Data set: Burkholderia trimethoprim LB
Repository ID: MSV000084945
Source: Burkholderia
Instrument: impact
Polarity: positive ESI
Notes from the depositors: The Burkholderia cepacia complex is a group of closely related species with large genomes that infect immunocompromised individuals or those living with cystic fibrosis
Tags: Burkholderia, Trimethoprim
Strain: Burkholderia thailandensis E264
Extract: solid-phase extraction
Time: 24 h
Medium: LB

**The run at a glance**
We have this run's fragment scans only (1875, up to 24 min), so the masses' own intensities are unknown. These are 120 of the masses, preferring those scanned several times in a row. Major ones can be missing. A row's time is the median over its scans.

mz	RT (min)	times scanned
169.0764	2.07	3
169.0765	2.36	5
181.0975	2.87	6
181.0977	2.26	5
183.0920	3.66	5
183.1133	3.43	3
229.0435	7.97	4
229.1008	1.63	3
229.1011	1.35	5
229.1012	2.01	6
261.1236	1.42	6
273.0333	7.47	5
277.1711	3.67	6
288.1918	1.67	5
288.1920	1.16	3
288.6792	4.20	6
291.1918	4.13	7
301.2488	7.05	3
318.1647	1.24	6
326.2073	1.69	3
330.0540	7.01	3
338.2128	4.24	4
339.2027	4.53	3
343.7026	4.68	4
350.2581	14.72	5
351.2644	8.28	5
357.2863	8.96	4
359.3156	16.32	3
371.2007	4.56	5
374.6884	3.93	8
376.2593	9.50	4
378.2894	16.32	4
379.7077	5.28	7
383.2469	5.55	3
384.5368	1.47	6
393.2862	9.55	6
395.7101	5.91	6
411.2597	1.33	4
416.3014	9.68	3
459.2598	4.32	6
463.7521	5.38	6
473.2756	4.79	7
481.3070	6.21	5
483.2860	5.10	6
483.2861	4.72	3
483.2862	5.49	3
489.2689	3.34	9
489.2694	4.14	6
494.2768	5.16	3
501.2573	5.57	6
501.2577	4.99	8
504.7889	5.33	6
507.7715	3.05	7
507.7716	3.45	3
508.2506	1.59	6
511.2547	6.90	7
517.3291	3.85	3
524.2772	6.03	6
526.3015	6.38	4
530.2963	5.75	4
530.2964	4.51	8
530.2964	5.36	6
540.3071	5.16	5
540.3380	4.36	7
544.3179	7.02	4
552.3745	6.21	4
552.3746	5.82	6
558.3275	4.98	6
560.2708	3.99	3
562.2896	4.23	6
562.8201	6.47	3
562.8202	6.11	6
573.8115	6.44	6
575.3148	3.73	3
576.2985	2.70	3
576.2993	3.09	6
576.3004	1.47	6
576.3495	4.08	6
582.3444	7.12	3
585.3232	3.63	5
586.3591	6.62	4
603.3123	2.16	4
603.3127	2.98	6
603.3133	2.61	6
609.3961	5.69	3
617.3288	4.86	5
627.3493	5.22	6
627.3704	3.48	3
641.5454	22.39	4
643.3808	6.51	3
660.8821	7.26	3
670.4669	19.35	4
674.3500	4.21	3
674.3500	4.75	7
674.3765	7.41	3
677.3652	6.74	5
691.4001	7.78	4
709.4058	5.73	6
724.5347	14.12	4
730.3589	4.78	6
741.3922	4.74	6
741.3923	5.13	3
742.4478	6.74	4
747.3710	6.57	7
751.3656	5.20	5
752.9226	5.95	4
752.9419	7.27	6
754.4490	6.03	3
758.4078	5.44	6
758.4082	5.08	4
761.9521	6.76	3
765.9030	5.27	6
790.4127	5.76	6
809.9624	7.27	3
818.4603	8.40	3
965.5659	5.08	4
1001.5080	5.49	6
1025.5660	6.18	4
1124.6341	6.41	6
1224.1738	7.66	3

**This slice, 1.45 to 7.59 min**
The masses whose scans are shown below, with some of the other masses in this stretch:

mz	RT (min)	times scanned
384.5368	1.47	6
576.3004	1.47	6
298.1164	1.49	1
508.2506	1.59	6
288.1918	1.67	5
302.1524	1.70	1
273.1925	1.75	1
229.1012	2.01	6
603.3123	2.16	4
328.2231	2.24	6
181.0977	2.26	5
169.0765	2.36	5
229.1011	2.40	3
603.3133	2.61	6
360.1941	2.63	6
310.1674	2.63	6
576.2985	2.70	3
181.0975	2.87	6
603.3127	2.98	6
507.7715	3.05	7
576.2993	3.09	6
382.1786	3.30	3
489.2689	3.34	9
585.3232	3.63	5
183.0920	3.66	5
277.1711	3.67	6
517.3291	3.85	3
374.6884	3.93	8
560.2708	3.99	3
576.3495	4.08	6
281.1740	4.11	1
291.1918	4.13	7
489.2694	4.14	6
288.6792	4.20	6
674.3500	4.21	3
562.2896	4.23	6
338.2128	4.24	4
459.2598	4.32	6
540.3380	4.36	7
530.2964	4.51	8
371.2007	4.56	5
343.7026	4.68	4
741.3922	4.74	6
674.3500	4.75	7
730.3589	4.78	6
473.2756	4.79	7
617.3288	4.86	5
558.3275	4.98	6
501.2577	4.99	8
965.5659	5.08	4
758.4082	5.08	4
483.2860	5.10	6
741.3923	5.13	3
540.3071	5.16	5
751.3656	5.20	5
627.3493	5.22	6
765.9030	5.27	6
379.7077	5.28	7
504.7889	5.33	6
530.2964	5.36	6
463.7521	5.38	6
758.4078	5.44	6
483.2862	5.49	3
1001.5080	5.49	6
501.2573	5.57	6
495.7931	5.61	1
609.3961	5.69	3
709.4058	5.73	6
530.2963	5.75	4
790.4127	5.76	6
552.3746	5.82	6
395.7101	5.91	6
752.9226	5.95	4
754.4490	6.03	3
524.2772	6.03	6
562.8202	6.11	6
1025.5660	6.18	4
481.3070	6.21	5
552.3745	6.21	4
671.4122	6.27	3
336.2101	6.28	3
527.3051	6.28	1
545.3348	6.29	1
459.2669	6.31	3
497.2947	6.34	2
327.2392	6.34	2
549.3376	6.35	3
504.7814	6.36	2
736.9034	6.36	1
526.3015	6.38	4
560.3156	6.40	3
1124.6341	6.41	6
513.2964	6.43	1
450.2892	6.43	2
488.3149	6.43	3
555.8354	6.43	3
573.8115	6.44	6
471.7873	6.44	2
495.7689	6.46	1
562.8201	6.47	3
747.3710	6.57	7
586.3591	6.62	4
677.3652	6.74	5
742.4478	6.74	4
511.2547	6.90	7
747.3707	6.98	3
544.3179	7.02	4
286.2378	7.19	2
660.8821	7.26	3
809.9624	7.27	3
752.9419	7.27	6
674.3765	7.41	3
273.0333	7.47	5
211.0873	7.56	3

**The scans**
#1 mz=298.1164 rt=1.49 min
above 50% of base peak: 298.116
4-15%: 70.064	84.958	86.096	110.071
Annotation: The ion is C14H17N3NaO3+. Another ion of the same compound would help confirm this.

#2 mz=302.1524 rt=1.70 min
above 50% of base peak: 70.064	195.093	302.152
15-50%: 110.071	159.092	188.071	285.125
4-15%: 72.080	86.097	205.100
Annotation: [M+H]+ of C16H19N3O3; a weak lead is prolyltryptophan, O=C(O)C(Cc1c[nH]c2ccccc12)NC(=O)C1CCCN1 or something close to it. (p = 0.52).
Possible structures for C16H19N3O3 [M+H]+ (probability):
prolyltryptophan, O=C(O)C(Cc1c[nH]c2ccccc12)NC(=O)C1CCCN1 0.50
something else 0.50
Fragment ions:
302.152: C16H20N3O3+ (precursor)
285.125: C16H17N2O3+ loss of NH3
195.093: C13H11N2+ loss of C3H9NO3
188.071: C11H10NO2+ loss of C5H10N2O
159.092: C10H11N2+ loss of C6H9NO3
110.071: C5H8N3+ loss of C11H12O3
86.097: C5H12N+
72.080: C4H10N+
70.064: C4H8N+

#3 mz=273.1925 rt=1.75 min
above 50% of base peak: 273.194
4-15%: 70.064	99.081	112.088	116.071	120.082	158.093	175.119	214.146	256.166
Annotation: Ion C12H25N4O3+, likely [M+H]+ of C12H24N4O3; structure open. (p = 0.98). Class: Carboxylic acids and derivatives.
Fragment ions:
273.194: C12H25N4O3+ (precursor)
256.166: C12H22N3O3+ loss of NH3
175.119: C6H15N4O2+ loss of C6H10O
158.093: C6H12N3O2+ loss of C6H13NO
116.071: C5H10NO2+ loss of C7H15N3O
99.081: C6H11O+ loss of C6H14N4O2

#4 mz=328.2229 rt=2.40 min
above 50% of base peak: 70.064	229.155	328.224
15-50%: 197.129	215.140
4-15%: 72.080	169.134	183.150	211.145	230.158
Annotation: [M+H]+ of C16H29N3O4; a weak lead is Diprotin B, CC(C)CC(NC(=O)C1CCCN1C(=O)C(N)C(C)C)C(=O)O or something close to it. (p = 0.52).
Possible structures for C16H29N3O4 [M+H]+ (probability):
Diprotin B, CC(C)CC(NC(=O)C1CCCN1C(=O)C(N)C(C)C)C(=O)O 0.30
CCC(C)C(NC(=O)C1CCCN1C(=O)C(N)C(C)C)C(=O)O 0.11
something else 0.59
Fragment ions:
328.224: C16H30N3O4+ (precursor)
215.140: C10H19N2O3+ loss of C6H11NO
211.145: C11H19N2O2+ loss of C5H11NO2
197.129: C10H17N2O2+ loss of C6H13NO2
169.134: C9H17N2O+ loss of C7H13NO3
70.064: C4H8N+

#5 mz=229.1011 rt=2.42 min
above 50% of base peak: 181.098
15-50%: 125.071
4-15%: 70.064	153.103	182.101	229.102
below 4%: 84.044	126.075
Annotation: [M+H]+ of C10H16N2O2S; a weak lead is cyclo(methionylpropyl), CSCCC1NC(=O)C2CCCN2C1=O or something close to it. (p = 0.60).
Fragment ions:
229.102: C10H17N2O2S+ (precursor)
181.098: C9H13N2O2+ loss of CH4S
153.103: C8H13N2O+ loss of C2H4OS
125.071: C6H9N2O+ loss of C4H8OS

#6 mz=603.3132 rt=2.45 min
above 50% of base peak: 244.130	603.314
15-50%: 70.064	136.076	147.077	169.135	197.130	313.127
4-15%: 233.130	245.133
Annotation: [M+H]+ of C29H42N6O8; a weak lead is CC(C)C(N)C(=O)N1CCCC1C(=O)NC(Cc1ccc(O)cc1)C(=O)N1CCCC1C(=O)NC(CCC(N)=O)C(=O)O or something close to it. (p = 0.54).
Fragment ions:
603.314: C29H43N6O8+ (precursor)
244.130: C10H18N3O4+
233.130: C13H17N2O2+
197.130: C10H17N2O2+
169.135: C9H17N2O+
147.077: C5H11N2O3+
136.076: C8H10NO+

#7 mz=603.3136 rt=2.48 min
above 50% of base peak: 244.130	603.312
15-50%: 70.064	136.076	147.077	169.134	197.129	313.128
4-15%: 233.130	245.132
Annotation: [M+H]+ of C29H42N6O8; a weak lead is CC(C)C(N)C(=O)N1CCCC1C(=O)NC(Cc1ccc(O)cc1)C(=O)N1CCCC1C(=O)NC(CCC(N)=O)C(=O)O or something close to it. (p = 0.54).
Fragment ions:
603.312: C29H43N6O8+ (precursor)
313.128: C15H21O7+
244.130: C10H18N3O4+
233.130: C13H17N2O2+
197.129: C10H17N2O2+
169.134: C9H17N2O+
147.077: C5H11N2O3+
136.076: C8H10NO+
70.064: C4H8N+

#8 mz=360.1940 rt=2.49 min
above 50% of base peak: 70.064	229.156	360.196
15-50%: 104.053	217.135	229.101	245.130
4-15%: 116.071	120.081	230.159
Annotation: Ion C16H30N3O4S+, likely [M+H]+ of C16H29N3O4S; structure open. (p = 0.78).
Possible structures for C16H29N3O4S [M+H]+ (probability):
Met-Pro-Ile, CCC(C)C(NC(=O)C1CCCN1C(=O)C(N)CCSC)C(=O)O 0.19
Met-Pro-Leu, CSCCC(N)C(=O)N1CCCC1C(=O)NC(CC(C)C)C(=O)O 0.08
Met-Ile-Pro, CCC(C)C(NC(=O)C(N)CCSC)C(=O)N1CCCC1C(=O)O 0.07
Met-Leu-Pro, CSCCC(N)C(=O)NC(CC(C)C)C(=O)N1CCCC1C(=O)O 0.03
something else 0.63
Fragment ions:
360.196: C16H30N3O4S+ (precursor)
245.130: C14H17N2O2+
229.101: C10H17N2O2S+ loss of C6H13NO2
217.135: C13H17N2O+
116.071: C5H10NO2+
104.053: C4H10NS+

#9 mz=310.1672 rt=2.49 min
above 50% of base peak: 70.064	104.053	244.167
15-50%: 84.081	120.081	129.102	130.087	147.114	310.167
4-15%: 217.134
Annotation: By mass alone: 130.087 C6H12NO2+, 129.102 C6H13N2O+, 84.081 C5H10N+. Often a marker: 84.081 (lysine or pipecolate immonium); isomers are possible. Formula: undetermined. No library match.

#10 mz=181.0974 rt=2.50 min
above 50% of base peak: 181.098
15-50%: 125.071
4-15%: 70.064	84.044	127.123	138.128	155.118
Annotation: The ion is C9H13N2O2+. A better scan would help confirm this. (p = 0.97).
Fragment ions:
181.098: C9H13N2O2+ (precursor)
125.071: C6H9N2O+ loss of C3H4O
84.044: C4H6NO+ loss of C5H7NO

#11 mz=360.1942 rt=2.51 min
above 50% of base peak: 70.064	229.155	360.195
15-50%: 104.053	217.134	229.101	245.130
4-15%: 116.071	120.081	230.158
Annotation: Ion C16H30N3O4S+, likely [M+H]+ of C16H29N3O4S; structure open. (p = 0.88).
Possible structures for C16H29N3O4S [M+H]+ (probability):
Met-Pro-Leu, CSCCC(N)C(=O)N1CCCC1C(=O)NC(CC(C)C)C(=O)O 0.20
Met-Pro-Ile, CCC(C)C(NC(=O)C1CCCN1C(=O)C(N)CCSC)C(=O)O 0.17
something else 0.63
Fragment ions:
360.195: C16H30N3O4S+ (precursor)
245.130: C14H17N2O2+
229.101: C10H17N2O2S+ loss of C6H13NO2
217.134: C13H17N2O+
116.071: C5H10NO2+
104.053: C4H10NS+

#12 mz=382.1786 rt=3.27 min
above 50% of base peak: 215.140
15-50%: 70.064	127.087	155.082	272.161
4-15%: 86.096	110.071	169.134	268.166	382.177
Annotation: [M+Na]+ of C16H29N3O4S; a weak lead is Ile-Pro-Met, CCC(C)C(N)C(=O)N1CCCC1C(=O)NC(CCSC)C(=O)O or something close to it. Another ion of the same compound would help confirm this. (p = 0.50).
Fragment ions:
382.177: C16H29N3NaO4S+ (precursor)
268.166: C13H22N3O3+ loss of C3H7NaOS
215.140: C10H19N2O3+ loss of C6H10NNaOS
169.134: C9H17N2O+
155.082: C7H11N2O2+
127.087: C6H11N2O+
110.071: C5H8N3+
86.096: C5H12N+

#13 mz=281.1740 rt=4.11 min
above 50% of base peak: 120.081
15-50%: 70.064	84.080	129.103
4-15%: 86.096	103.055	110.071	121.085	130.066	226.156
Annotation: By mass alone: 130.066 C9H8N+, 129.103 C6H13N2O+, 110.071 C5H8N3+, 103.055 C8H7+, 86.096 C5H12N+, 84.080 C5H10N+. Often a marker: 84.080 (lysine or pipecolate immonium); isomers are possible. Tentative formulas, best first: C10H26N4O3P+, score 0.35. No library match.

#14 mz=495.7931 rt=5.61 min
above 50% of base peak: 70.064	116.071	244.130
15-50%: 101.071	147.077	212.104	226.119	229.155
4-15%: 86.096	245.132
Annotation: By mass alone: 147.077 C5H11N2O3+, 116.071 C5H10NO2+, 101.071 C4H9N2O+, 86.096 C5H12N+. Formula: undetermined. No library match.

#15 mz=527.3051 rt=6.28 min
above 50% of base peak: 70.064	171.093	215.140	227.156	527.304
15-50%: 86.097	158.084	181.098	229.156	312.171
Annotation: By mass alone: 86.097 C5H12N+. Often a marker: 86.097 (leucine or isoleucine immonium); isomers are possible. Formula: undetermined. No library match.

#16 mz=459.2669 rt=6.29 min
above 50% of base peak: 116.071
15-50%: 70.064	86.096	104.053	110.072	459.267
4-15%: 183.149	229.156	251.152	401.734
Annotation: By mass alone: 116.071 C5H10NO2+, 110.072 C5H8N3+, 86.096 C5H12N+. Often a marker: 110.072 (histidine immonium), 86.096 (leucine or isoleucine immonium); isomers are possible. Formula: undetermined. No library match.

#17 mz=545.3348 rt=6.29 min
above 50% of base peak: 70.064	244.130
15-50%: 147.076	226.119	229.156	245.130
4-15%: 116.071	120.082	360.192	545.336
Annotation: By mass alone: 147.076 C5H11N2O3+, 116.071 C5H10NO2+. Formula: undetermined. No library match.

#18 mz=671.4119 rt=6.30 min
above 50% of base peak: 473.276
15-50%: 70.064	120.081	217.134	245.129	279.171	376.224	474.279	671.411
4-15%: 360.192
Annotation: [M+H]+ of C35H54N6O7; a weak lead is CC(C)CC(NC(=O)C(Cc1ccccc1)NC(=O)C1CCCN1C(=O)C1CCCN1C(=O)C(NC(=O)C(N)C(C)C)C(C)C)C(=O)O or something close to it. (p = 0.58).
Fragment ions:
671.411: C35H55N6O7+ (precursor)
473.276: C25H37N4O5+ loss of C10H18N2O2
376.224: C20H30N3O4+
360.192: C19H26N3O4+
279.171: C15H23N2O3+
245.129: C14H17N2O2+
217.134: C13H17N2O+

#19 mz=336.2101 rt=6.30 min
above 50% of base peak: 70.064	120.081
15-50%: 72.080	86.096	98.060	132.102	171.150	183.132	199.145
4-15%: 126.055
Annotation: By mass alone: 171.150 C9H19N2O+, 132.102 C6H14NO2+, 126.055 C6H8NO2+, 86.096 C5H12N+. Often a marker: 86.096 (leucine or isoleucine immonium); isomers are possible. Formula: undetermined. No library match.

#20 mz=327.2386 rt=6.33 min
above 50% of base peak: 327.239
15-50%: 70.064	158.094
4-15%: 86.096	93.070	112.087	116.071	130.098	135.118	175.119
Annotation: Ion C16H31N4O3+, likely [M+H]+ of C16H30N4O3; structure open. (p = 0.97). Class: Carboxylic acids and derivatives.
Fragment ions:
327.239: C16H31N4O3+ (precursor)
175.119: C6H15N4O2+ loss of C10H16O
158.094: C6H12N3O2+ loss of C10H19NO
135.118: C10H15+ loss of C6H16N4O3
130.098: C5H12N3O+ loss of C11H19NO2
116.071: C5H10NO2+
112.087: C5H10N3+
93.070: C7H9+
86.096: C5H12N+

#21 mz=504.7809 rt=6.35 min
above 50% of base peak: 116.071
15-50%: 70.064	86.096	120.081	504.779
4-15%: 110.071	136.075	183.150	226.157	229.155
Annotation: By mass alone: 116.071 C5H10NO2+, 110.071 C5H8N3+, 86.096 C5H12N+. Often a marker: 86.096 (leucine or isoleucine immonium); isomers are possible. Formula: undetermined. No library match.

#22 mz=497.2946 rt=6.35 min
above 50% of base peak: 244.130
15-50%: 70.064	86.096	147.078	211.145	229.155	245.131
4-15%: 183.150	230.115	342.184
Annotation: By mass alone: 86.096 C5H12N+. Often a marker: 86.096 (leucine or isoleucine immonium); isomers are possible. Formula: undetermined. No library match.

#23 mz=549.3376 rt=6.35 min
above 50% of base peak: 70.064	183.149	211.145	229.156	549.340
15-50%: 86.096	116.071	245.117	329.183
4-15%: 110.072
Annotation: By mass alone: 116.071 C5H10NO2+, 86.096 C5H12N+. Often a marker: 86.096 (leucine or isoleucine immonium); isomers are possible. Formula: undetermined. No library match.

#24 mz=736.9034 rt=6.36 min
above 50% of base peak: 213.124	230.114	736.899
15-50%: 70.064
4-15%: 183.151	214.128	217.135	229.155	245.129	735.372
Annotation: Formula: undetermined. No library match.

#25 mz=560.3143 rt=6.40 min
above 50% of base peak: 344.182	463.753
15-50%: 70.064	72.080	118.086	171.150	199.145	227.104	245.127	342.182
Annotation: By mass alone: 171.150 C9H19N2O+, 118.086 C5H12NO2+. Formula: undetermined. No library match.

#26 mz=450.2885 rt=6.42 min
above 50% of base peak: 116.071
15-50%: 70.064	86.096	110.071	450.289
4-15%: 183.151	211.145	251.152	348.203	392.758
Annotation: By mass alone: 116.071 C5H10NO2+, 110.071 C5H8N3+, 86.096 C5H12N+. Often a marker: 110.071 (histidine immonium), 86.096 (leucine or isoleucine immonium); isomers are possible. Formula: undetermined. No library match.

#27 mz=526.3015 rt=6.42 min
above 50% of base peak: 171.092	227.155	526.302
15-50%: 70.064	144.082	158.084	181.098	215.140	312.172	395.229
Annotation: Best ion formula, uncertain: C28H40N5O5+. (p = 0.66).
Possible structures for C28H39N5O5 [M+H]+ (probability):
CC(C)CC1NC(C(=O)NCC(=O)N2CCCC2C(=O)NC(C(=O)O)C(C)C)Cc2c[nH]c3cccc1c23 (in silico) 0.11
something else 0.89
Fragment ions:
526.302: C28H40N5O5+ (precursor)
395.229: C19H31N4O5+ loss of C9H9N
312.172: C18H22N3O2+
227.155: C15H19N2+
215.140: C10H19N2O3+
181.098: C9H13N2O2+
171.092: C11H11N2+
158.084: C10H10N2+•
144.082: C10H10N+
70.064: C4H8N+

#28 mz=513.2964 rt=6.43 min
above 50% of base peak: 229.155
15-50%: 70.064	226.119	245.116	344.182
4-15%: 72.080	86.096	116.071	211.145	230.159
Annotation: By mass alone: 116.071 C5H10NO2+, 86.096 C5H12N+. Formula: undetermined. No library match.

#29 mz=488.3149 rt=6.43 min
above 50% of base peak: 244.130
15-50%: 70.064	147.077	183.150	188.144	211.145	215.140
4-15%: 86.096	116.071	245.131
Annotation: By mass alone: 116.071 C5H10NO2+, 86.096 C5H12N+. Formula: undetermined. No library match.

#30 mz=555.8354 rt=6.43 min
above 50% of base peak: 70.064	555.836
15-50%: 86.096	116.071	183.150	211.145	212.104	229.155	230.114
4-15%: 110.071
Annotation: By mass alone: 116.071 C5H10NO2+, 110.071 C5H8N3+, 86.096 C5H12N+. Often a marker: 110.071 (histidine immonium), 86.096 (leucine or isoleucine immonium); isomers are possible. Formula: undetermined. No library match.

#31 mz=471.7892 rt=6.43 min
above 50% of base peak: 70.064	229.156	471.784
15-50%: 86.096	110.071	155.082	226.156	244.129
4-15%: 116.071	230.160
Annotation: By mass alone: 116.071 C5H10NO2+, 110.071 C5H8N3+. Often a marker: 110.071 (histidine immonium); isomers are possible. Formula: undetermined. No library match.

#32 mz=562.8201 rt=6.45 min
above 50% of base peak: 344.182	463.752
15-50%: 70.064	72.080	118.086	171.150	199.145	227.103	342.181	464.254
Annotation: By mass alone: 171.150 C9H19N2O+, 118.086 C5H12NO2+. Formula: undetermined. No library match.

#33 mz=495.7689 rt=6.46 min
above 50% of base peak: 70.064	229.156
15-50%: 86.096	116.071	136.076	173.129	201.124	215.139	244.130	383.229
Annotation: By mass alone: 116.071 C5H10NO2+, 86.096 C5H12N+. Often a marker: 86.096 (leucine or isoleucine immonium); isomers are possible. Formula: undetermined. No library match.

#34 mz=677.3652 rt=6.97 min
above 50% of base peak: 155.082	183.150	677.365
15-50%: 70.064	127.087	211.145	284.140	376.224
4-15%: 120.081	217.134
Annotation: Ion C36H49N6O7+, likely [M+H]+ of C36H48N6O7; structure open. (p = 0.92).
Possible structures for C36H48N6O7 [M+H]+ (probability):
CC(C)CC(NC(=O)C1CCCN1C(=O)C(Cc1ccccc1)NC(=O)C1CCCN1C(=O)CN)C(=O)NC(Cc1ccccc1)C(=O)O (in silico) 0.11
CCC(C)C(NC(=O)C1CCCN1C(=O)C(Cc1ccccc1)NC(=O)C1CCCN1C(=O)CN)C(=O)NC(Cc1ccccc1)C(=O)O (in silico) 0.05
something else 0.84
Fragment ions:
677.365: C36H49N6O7+ (precursor)
376.224: C20H30N3O4+
284.140: C16H18N3O2+
217.134: C13H17N2O+
211.145: C11H19N2O2+
155.082: C7H11N2O2+
127.087: C6H11N2O+
70.064: C4H8N+

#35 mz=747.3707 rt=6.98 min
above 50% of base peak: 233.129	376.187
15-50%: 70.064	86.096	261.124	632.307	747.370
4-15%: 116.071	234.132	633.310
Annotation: Ion C39H51N6O9+, likely [M+H]+ of C39H50N6O9; structure open. (p = 0.99).
Possible structures for C39H50N6O9 [M+H]+ (probability):
CC(C)CC(NC(=O)C(Cc1ccccc1)NC(=O)C1CCC(=O)N1)C(=O)N1CCCC1C(=O)NC(Cc1ccc(O)cc1)C(=O)N1CCCC1C(=O)O (in silico) 0.16
something else 0.84
Fragment ions:
747.370: C39H51N6O9+ (precursor)
632.307: C34H42N5O7+ loss of C5H9NO2
376.187: C19H26N3O5+
261.124: C14H17N2O3+
233.129: C13H17N2O2+
116.071: C5H10NO2+
86.096: C5H12N+

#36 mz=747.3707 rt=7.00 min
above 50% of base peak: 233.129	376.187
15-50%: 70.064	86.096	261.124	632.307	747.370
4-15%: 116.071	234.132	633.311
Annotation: Ion C39H51N6O9+, likely [M+H]+ of C39H50N6O9; structure open. (p = 0.99).
Possible structures for C39H50N6O9 [M+H]+ (probability):
CC(C)CC(NC(=O)C(Cc1ccccc1)NC(=O)C1CCC(=O)N1)C(=O)N1CCCC1C(=O)NC(Cc1ccc(O)cc1)C(=O)N1CCCC1C(=O)O (in silico) 0.16
something else 0.84
Fragment ions:
747.370: C39H51N6O9+ (precursor)
632.307: C34H42N5O7+ loss of C5H9NO2
376.187: C19H26N3O5+
261.124: C14H17N2O3+
233.129: C13H17N2O2+
116.071: C5H10NO2+
86.096: C5H12N+

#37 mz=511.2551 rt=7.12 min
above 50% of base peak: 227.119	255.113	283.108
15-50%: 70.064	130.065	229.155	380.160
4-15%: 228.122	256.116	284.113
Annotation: Ion C27H35N4O6+, likely [M+H]+ of C27H34N4O6; structure open. (p = 0.97).
Fragment ions:
380.160: C21H22N3O4+ loss of C6H13NO2
283.108: C16H15N2O3+
255.113: C15H15N2O2+
227.119: C14H15N2O+
130.065: C9H8N+
70.064: C4H8N+

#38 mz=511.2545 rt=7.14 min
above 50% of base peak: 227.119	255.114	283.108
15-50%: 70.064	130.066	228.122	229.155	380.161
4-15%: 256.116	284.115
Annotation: Ion C27H35N4O6+, likely [M+H]+ of C27H34N4O6; structure open. (p = 0.97).
Fragment ions:
380.161: C21H22N3O4+ loss of C6H13NO2
283.108: C16H15N2O3+
255.114: C15H15N2O2+
227.119: C14H15N2O+
130.066: C9H8N+

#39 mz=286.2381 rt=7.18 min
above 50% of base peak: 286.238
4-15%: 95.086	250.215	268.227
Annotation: The ion is C16H32NO3+. (p = 0.99).
Possible structures for C16H31NO3 [M+H]+ (probability):
5-amino-6-cyclohexyl-4-hydroxy-2-isobutyl-hexanoic acid, CC(C)CC(CC(O)C(N)CC1CCCCC1)C(=O)O 0.12
10-hydroxy-11-piperidin-1-ylundecanoic acid, O=C(O)CCCCCCCCC(O)CN1CCCCC1 0.05
something else 0.83
Fragment ions:
286.238: C16H32NO3+ (precursor)
268.227: C16H30NO2+ loss of H2O
95.086: C7H11+ loss of C9H21NO3

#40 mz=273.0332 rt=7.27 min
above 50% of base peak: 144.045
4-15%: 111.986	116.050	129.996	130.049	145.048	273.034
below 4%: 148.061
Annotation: The ion is C13H9N2O3S+. (p = 1.00).
Fragment ions:
273.034: C13H9N2O3S+ (precursor)
144.045: C9H6NO+ loss of C4H3NO2S
129.996: C4H4NO2S+ loss of C9H5NO
116.050: C8H6N+ loss of C5H3NO3S
111.986: C4H2NOS+ loss of C9H7NO2

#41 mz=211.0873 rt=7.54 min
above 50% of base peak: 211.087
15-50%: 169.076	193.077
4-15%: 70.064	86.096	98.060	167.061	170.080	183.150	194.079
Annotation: 1-acetyl beta carboline, CC(=O)c1nccc2c1[nH]c1ccccc12; C13H10N2O, [M+H]+. No standard was run. (p = 0.94).
Possible structures for C13H10N2O [M+H]+ (probability):
1-acetyl beta carboline, CC(=O)c1nccc2c1[nH]c1ccccc12 0.94
something else 0.06
Fragment ions:
211.087: C13H11N2O+ (precursor)
193.077: C13H9N2+ loss of H2O
169.076: C11H9N2+ loss of C2H2O
167.061: C11H7N2+ loss of C2H4O

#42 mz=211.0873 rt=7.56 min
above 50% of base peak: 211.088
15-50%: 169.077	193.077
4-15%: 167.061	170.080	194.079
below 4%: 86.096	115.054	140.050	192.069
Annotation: [M+H]+ of C13H10N2O. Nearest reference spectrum 1-acetyl beta carboline, c1cccc2[nH]c3c(C(C)=O)nccc3c12; the fit is partial, so an isomer is as likely.
Fragment ions:
211.088: C13H11N2O+ (precursor)
193.077: C13H9N2+ loss of H2O
169.077: C11H9N2+ loss of C2H2O
167.061: C11H7N2+ loss of C2H4O

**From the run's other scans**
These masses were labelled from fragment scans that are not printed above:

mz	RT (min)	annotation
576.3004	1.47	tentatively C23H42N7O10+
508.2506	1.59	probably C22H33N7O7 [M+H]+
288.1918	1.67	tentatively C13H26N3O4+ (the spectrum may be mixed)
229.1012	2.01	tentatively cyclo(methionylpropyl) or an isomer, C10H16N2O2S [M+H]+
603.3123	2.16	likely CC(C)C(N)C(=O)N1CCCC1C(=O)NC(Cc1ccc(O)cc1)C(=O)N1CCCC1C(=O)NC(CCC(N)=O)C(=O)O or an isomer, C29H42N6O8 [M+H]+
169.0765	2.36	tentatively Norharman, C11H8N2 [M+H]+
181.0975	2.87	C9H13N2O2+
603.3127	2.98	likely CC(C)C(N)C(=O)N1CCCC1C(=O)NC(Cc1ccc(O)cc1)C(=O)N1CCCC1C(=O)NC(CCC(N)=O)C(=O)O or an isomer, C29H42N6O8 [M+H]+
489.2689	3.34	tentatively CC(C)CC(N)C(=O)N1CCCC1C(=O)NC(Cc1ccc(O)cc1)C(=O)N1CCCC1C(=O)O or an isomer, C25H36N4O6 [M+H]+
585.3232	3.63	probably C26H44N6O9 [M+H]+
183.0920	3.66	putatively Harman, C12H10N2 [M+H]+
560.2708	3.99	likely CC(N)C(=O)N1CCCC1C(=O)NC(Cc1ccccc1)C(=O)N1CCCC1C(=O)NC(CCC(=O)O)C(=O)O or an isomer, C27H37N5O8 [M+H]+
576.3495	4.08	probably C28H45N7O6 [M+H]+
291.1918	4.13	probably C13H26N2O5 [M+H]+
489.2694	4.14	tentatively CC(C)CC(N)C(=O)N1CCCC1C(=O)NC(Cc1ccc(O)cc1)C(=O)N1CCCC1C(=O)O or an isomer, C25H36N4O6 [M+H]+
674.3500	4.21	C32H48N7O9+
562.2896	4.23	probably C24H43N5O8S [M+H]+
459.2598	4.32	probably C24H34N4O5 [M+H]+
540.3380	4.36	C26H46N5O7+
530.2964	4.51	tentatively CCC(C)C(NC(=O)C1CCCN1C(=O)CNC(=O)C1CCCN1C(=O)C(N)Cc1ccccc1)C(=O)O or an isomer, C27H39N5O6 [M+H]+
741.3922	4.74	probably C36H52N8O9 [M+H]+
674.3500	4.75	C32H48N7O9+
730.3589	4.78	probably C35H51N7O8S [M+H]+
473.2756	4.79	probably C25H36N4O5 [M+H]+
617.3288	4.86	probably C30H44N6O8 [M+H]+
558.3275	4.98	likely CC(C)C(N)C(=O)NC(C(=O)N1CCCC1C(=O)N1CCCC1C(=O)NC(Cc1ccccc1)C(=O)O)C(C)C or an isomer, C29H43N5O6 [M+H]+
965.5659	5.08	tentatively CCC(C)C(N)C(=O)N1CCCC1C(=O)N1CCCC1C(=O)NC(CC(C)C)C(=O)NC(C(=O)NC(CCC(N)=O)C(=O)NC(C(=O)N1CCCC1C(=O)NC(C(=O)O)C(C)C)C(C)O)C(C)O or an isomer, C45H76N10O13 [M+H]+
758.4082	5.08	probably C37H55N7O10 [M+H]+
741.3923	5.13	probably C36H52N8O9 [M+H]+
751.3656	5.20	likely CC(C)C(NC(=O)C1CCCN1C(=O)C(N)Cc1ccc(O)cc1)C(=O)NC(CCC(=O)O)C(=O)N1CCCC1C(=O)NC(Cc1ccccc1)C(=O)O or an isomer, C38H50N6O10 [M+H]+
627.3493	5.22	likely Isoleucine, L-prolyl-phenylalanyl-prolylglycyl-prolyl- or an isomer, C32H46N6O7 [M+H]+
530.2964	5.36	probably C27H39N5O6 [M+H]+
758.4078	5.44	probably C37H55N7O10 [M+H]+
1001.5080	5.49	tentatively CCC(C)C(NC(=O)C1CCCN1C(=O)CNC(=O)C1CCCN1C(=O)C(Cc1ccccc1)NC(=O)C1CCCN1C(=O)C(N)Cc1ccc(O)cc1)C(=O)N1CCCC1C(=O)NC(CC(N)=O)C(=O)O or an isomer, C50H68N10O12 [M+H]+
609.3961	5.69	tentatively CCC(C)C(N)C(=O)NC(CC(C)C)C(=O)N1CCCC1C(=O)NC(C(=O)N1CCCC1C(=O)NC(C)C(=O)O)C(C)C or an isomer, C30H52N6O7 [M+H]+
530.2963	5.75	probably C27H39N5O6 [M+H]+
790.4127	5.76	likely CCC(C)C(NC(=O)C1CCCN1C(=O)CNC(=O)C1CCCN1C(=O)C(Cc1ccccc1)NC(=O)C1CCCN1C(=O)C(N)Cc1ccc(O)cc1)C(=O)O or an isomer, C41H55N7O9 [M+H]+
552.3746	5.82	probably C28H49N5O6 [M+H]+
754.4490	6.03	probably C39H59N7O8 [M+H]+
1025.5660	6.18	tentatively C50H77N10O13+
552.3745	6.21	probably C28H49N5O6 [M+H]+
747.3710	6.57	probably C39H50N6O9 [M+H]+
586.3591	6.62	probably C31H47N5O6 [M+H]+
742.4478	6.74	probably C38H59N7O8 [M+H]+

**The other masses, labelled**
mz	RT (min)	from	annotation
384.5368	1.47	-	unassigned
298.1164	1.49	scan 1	probably C14H17N3NaO3+
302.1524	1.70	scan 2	tentatively prolyltryptophan or an isomer, C16H19N3O3 [M+H]+
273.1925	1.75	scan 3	probably C12H24N4O3 [M+H]+
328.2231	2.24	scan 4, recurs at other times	tentatively Diprotin B or an isomer, C16H29N3O4 [M+H]+ (perhaps background, or a peak's tail)
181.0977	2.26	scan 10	probably C9H13N2O2+
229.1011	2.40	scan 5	tentatively cyclo(methionylpropyl) or an isomer, C10H16N2O2S [M+H]+
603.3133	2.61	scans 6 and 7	tentatively CC(C)C(N)C(=O)N1CCCC1C(=O)NC(Cc1ccc(O)cc1)C(=O)N1CCCC1C(=O)NC(CCC(N)=O)C(=O)O or an isomer, C29H42N6O8 [M+H]+
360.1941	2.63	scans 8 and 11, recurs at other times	probably C16H29N3O4S [M+H]+ (perhaps background, or a peak's tail)
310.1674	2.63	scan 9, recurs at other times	unassigned (perhaps background, or a peak's tail)
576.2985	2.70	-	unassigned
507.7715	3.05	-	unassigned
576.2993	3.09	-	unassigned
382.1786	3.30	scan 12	tentatively Ile-Pro-Met or an isomer, C16H29N3O4S [M+Na]+
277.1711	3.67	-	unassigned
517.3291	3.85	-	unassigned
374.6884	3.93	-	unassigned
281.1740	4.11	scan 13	unassigned
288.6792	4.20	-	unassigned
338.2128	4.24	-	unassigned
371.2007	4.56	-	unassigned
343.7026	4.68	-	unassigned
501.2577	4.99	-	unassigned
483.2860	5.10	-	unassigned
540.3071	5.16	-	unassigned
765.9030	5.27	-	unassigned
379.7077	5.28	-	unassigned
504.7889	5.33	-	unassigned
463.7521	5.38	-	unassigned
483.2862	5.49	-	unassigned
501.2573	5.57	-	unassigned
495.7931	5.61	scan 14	unassigned
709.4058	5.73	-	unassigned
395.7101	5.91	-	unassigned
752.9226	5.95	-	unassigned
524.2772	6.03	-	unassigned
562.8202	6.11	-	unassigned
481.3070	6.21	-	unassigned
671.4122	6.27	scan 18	tentatively CC(C)CC(NC(=O)C(Cc1ccccc1)NC(=O)C1CCCN1C(=O)C1CCCN1C(=O)C(NC(=O)C(N)C(C)C)C(C)C)C(=O)O or an isomer, C35H54N6O7 [M+H]+
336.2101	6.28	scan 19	unassigned
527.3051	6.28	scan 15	unassigned
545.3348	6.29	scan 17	unassigned
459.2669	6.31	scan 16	unassigned
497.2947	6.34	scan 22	unassigned
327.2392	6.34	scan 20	probably C16H30N4O3 [M+H]+
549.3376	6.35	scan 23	unassigned
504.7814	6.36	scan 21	unassigned
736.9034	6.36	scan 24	unassigned
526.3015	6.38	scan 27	tentatively C28H40N5O5+
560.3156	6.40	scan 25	unassigned
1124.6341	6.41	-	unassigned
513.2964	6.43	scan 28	unassigned
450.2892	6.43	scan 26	unassigned
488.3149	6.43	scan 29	unassigned
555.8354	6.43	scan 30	unassigned
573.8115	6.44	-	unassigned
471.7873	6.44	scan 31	unassigned
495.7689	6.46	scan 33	unassigned
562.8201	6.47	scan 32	unassigned
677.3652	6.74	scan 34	probably C36H48N6O7 [M+H]+
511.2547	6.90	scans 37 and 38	probably C27H34N4O6 [M+H]+
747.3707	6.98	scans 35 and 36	probably C39H50N6O9 [M+H]+
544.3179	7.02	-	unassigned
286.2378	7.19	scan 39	C16H32NO3+
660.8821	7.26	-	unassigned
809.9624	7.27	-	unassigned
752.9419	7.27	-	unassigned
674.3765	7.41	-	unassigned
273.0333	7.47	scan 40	C13H9N2O3S+
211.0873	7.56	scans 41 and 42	1-acetyl beta carboline, C13H10N2O [M+H]+